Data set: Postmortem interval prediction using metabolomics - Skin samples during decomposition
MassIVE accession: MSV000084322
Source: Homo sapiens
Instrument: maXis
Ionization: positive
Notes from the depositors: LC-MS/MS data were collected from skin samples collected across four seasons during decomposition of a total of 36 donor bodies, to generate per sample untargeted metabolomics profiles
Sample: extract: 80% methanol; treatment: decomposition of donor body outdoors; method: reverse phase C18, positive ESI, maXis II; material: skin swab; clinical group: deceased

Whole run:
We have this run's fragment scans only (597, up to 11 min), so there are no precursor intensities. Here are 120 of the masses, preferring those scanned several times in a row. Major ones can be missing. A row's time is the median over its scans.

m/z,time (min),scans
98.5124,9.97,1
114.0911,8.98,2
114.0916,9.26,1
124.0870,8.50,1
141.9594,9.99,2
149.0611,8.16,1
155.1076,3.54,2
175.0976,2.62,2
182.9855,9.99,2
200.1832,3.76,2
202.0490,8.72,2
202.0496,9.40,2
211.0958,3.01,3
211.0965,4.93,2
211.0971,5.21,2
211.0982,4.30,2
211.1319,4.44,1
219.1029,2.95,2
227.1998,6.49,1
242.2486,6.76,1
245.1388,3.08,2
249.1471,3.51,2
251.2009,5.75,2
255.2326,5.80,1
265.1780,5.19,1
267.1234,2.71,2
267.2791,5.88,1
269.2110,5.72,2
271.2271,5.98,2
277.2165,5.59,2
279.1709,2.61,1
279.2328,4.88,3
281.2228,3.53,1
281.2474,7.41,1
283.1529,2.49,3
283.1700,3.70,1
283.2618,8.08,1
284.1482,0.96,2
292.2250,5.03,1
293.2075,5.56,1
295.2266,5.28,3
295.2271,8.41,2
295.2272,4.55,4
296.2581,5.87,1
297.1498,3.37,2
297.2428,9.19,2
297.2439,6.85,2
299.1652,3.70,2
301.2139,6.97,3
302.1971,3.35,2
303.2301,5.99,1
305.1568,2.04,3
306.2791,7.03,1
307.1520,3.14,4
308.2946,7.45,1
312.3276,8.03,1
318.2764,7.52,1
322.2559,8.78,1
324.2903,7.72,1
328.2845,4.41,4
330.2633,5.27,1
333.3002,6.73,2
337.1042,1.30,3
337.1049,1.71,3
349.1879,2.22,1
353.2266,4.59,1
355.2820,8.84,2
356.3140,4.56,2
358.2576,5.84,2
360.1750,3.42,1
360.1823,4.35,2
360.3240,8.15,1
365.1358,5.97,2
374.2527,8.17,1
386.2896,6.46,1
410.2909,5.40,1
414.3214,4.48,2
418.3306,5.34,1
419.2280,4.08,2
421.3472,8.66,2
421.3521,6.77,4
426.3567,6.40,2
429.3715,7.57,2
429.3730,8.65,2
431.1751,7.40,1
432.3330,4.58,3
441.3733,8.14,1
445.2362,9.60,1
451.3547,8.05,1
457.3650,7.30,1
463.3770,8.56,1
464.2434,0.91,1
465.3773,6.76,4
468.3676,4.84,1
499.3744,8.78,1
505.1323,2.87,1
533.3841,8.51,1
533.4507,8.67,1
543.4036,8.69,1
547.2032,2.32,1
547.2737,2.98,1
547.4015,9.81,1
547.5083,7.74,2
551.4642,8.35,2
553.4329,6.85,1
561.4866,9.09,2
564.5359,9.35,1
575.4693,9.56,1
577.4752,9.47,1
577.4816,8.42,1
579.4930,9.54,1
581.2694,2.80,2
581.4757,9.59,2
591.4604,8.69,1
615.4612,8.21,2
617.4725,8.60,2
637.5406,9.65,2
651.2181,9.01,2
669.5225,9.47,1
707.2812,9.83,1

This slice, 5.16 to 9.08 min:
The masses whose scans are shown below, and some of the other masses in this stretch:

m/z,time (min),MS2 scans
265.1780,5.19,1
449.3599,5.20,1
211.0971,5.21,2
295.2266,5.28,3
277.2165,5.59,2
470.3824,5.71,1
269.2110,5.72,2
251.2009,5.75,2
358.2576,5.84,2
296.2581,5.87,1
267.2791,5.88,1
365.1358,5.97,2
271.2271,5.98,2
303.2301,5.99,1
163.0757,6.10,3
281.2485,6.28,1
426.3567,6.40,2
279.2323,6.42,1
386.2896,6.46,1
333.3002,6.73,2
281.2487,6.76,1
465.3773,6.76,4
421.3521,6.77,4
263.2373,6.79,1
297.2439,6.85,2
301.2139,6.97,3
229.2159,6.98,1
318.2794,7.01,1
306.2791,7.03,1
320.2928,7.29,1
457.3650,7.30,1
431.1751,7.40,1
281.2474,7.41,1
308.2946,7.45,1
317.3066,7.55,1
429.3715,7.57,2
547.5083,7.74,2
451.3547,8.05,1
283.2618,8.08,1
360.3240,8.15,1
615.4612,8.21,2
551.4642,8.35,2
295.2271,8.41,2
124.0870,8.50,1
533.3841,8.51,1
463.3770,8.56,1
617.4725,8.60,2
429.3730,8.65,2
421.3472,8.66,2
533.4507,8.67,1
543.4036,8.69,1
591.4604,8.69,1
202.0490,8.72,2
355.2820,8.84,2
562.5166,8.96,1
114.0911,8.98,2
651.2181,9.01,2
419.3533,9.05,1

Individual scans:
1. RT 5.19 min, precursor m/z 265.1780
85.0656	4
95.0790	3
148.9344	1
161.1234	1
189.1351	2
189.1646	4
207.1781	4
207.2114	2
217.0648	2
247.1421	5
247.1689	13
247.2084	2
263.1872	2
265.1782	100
Tentative composition C14H26NaO3+. This ion alone may not settle the call.

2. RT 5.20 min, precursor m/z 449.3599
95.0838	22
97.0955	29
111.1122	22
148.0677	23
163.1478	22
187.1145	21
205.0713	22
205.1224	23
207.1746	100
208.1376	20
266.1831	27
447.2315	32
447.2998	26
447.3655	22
Tentative composition C28H49O4+. Some main peaks are unassigned, so the spectrum may be mixed.

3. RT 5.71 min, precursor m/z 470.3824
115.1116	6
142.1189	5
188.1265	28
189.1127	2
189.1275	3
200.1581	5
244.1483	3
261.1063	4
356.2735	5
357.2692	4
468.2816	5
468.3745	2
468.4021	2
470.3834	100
Formula candidates: C27H52NO5+, score 0.35. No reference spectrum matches.

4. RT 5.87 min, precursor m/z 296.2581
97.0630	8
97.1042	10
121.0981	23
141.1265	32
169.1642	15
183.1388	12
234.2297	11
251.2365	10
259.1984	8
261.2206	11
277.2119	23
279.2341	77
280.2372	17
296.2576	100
Ion formula C18H34NO2+; adduct and structure open. Estimated probability 0.96.
Peaks: 141.1265 = C9H17O+; 183.1388 = C11H19O2+; 251.2365 = C17H31O+; 261.2206 = C18H29O+; 279.2341 = C18H31O2+; 296.2576 = precursor

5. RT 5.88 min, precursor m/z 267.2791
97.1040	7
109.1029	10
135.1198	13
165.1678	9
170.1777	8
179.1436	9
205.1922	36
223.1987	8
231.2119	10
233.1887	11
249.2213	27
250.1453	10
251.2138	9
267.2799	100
Low-mass fragments fit 109.1029 C8H13+. Formula: undetermined. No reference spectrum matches.

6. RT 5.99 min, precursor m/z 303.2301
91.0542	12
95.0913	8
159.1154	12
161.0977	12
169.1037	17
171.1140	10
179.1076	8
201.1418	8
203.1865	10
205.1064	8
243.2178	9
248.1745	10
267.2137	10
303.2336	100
Tentative composition C20H31O2+.

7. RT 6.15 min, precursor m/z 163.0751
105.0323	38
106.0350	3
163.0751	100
Ion formula C10H11O2+; adduct and structure open. Possibly formed in the source. Estimated probability 1.00.
Peaks: 105.0323 = C7H5O+; 163.0751 = precursor

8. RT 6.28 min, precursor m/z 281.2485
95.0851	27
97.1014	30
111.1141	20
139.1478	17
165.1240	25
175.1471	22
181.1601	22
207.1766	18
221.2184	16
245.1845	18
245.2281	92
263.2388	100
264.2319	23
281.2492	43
Ion formula C18H33O2+; adduct and structure open. Estimated probability 0.91.
Peaks: 95.0851 = C7H11+; 97.1014 = C7H13+; 139.1478 = C10H19+; 181.1601 = C12H21O+; 207.1766 = C14H23O+; 245.2281 = C18H29+; 263.2388 = C18H31O+; 281.2492 = precursor

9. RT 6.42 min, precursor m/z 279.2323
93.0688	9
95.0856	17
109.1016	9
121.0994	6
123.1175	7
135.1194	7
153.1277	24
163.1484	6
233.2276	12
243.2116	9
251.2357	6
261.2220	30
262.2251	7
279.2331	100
Ion formula C18H31O2+; adduct and structure open. Estimated probability 1.00.
Peaks: 93.0688 = C7H9+; 95.0856 = C7H11+; 109.1016 = C8H13+; 121.0994 = C9H13+; 123.1175 = C9H15+; 153.1277 = C10H17O+; 163.1484 = C12H19+; 233.2276 = C17H29+; 243.2116 = C18H27+; 251.2357 = C17H31O+; 261.2220 = C18H29O+; 279.2331 = precursor

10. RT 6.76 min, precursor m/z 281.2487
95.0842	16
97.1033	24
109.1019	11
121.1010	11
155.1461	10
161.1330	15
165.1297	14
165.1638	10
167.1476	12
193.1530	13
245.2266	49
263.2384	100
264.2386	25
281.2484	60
Ion C18H33O2+, likely [M+H]+ of C18H32O2; structure open. Estimated probability 0.96.
Peaks: 95.0842 = C7H11+; 109.1019 = C8H13+; 121.1010 = C9H13+; 165.1638 = C12H21+; 245.2266 = C18H29+; 263.2384 = C18H31O+; 281.2484 = precursor

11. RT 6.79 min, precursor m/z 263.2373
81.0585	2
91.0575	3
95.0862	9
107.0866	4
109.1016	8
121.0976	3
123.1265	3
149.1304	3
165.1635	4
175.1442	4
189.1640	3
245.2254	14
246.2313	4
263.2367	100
Appears at about the same time as scan 10, and the two masses fit one molecule, C18H32O2, as [M+H]+ there and [M+H-H2O]+ here. So this ion is probably C18H31O+.
Peaks: 95.0862 = C7H11+; 107.0866 = C8H11+; 109.1016 = C8H13+; 165.1635 = C12H21+; 189.1640 = C14H21+; 245.2254 = C18H29+; 263.2367 = precursor

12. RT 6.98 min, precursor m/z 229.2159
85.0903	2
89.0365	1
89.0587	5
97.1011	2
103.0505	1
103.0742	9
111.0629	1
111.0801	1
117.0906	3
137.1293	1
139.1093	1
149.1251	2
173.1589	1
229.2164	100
Ion C14H29O2+, likely [M+H]+ of C14H28O2; structure open. Estimated probability 0.93.
Possible structures for C14H28O2 [M+H]+ (probability): Ethyl dodecanoate, CCCCCCCCCCCC(=O)OCC: 0.32; Methyl tridecanoate, CCCCCCCCCCCCC(=O)OC: 0.22; Dodecyl acetate, CCCCCCCCCCCCOC(C)=O: 0.14; none of these: 0.32
Peaks: 97.1011 = C7H13+; 103.0742 = C5H11O2+; 111.0801 = C7H11O+; 117.0906 = C6H13O2+; 229.2164 = precursor

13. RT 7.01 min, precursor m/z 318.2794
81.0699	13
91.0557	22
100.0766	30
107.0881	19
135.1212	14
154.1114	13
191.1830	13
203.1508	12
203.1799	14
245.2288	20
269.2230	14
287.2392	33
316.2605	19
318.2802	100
Tentative composition C21H36NO+.

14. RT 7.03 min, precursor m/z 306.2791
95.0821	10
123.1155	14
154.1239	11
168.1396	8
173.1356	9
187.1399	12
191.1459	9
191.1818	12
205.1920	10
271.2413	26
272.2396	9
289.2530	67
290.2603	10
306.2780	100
Ion formula C20H36NO+; adduct and structure open. Estimated probability 0.91.
Peaks: 123.1155 = C9H15+; 154.1239 = C9H16NO+; 168.1396 = C10H18NO+; 271.2413 = C20H31+; 272.2396 = C19H30N+; 289.2530 = C20H33O+; 306.2780 = precursor

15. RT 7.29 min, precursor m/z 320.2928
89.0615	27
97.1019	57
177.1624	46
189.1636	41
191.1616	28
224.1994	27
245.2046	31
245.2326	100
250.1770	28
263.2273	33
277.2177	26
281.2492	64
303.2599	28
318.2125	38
Low-mass fragments fit 97.1019 C7H13+, 89.0615 C4H9O2+. Often a marker: 89.0615 (polyethylene glycol unit); isomers are possible. Formula: undetermined. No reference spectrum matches.

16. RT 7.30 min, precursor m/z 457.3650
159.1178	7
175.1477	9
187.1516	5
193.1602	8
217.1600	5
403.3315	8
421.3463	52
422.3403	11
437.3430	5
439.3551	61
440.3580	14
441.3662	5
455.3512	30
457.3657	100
Ion formula C30H49O3+; adduct and structure open. Estimated probability 0.96.
Possible structures for C30H48O3 [M+H]+ (probability): Lucidadiol, CC(=CCCC(C)C1CCC2(C)C3=C(CCC12C)C1(C)CCC(O)C(C)(C)C1CC3=O)CO: 0.14; none of these: 0.86
Peaks: 159.1178 = C12H15+; 175.1477 = C13H19+; 193.1602 = C13H21O+; 217.1600 = C15H21O+; 421.3463 = C30H45O+; 439.3551 = C30H47O2+; 457.3657 = precursor

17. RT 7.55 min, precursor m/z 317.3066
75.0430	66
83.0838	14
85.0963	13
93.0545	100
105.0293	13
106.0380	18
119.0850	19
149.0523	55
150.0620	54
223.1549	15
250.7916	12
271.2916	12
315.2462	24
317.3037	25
Ion formula C19H41O3+; adduct and structure open. A better scan would help confirm this.

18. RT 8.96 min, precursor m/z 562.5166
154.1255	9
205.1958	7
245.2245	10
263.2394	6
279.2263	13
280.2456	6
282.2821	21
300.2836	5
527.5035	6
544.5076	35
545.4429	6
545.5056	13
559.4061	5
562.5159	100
Tentative composition C36H68NO3+.

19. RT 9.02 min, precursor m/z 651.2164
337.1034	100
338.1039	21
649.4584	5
Ion formula C36H36NaO10+; adduct and structure open. A better scan would help confirm this. Estimated probability 0.94.

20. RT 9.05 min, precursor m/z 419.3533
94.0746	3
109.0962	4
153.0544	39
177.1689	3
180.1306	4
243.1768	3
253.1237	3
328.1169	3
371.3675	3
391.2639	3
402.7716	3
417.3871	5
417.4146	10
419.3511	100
Ion C27H47O3+, likely [M+H]+ of C27H46O3; structure open. A better scan would help confirm this. Estimated probability 0.82.
Possible structures for C27H46O3 [M+H]+ (probability): CCCCCCCCCCCCCCCCCCCCC1=CC(=O)C=C(OC)C1=O (in silico): 0.07; COc1c(O)cc(O)cc1CCC(C)CCCC(C)CCCC(C)CCC=C(C)C: 0.03; none of these: 0.90
Peaks: 153.0544 = C8H9O3+; 419.3511 = precursor

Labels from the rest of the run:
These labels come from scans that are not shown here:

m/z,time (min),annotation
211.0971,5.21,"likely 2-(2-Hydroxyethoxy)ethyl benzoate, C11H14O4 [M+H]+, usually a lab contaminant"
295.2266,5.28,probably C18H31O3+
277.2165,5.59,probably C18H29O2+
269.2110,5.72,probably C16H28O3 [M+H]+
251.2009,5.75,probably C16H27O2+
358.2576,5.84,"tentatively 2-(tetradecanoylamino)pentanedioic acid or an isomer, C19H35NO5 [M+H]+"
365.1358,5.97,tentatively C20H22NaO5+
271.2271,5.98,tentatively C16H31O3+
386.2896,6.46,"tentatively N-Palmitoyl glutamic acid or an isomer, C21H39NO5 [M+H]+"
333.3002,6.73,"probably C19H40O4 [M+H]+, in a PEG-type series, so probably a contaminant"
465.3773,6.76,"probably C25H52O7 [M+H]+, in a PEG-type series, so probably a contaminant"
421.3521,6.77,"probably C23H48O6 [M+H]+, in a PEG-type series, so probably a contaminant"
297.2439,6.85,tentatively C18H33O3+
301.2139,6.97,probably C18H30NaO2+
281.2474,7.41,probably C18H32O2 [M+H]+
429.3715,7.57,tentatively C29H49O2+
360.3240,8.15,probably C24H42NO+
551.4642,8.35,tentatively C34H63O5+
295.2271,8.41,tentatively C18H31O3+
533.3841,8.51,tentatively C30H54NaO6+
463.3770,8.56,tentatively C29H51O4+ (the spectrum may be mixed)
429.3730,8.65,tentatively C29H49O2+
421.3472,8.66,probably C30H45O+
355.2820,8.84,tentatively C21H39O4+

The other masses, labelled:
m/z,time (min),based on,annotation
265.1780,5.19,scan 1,tentatively C14H26NaO3+
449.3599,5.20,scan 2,tentatively C28H49O4+ (the spectrum may be mixed)
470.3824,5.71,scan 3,not assigned
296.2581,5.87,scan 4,C18H34NO2+
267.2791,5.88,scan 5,not assigned
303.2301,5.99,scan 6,tentatively C20H31O2+
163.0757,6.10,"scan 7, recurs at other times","C10H11O2+ (perhaps background, or a peak's tail)"
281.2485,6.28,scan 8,C18H33O2+
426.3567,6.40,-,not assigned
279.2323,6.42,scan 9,C18H31O2+
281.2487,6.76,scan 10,probably C18H32O2 [M+H]+
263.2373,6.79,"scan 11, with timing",probably [M+H-H2O]+ of the molecule that gives 281.2487 (C18H32O2)
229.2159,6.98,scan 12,probably C14H28O2 [M+H]+
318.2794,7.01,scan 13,tentatively C21H36NO+
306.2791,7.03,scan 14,C20H36NO+
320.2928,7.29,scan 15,not assigned
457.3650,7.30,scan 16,C30H49O3+
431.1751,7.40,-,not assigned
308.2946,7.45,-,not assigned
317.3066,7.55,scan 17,probably C19H41O3+
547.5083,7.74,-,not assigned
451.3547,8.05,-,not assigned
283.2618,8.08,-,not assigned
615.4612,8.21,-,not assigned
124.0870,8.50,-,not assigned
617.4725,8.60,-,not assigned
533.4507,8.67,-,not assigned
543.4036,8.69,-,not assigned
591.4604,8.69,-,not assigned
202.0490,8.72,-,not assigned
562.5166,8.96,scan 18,tentatively C36H68NO3+
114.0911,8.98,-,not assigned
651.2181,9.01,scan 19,probably C36H36NaO10+
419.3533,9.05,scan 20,probably C27H46O3 [M+H]+

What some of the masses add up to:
- At 6.76 min, 2 masses probably come from one molecule, C18H32O2: 281.2487 [M+H]+ and 263.2373 [M+H-H2O]+.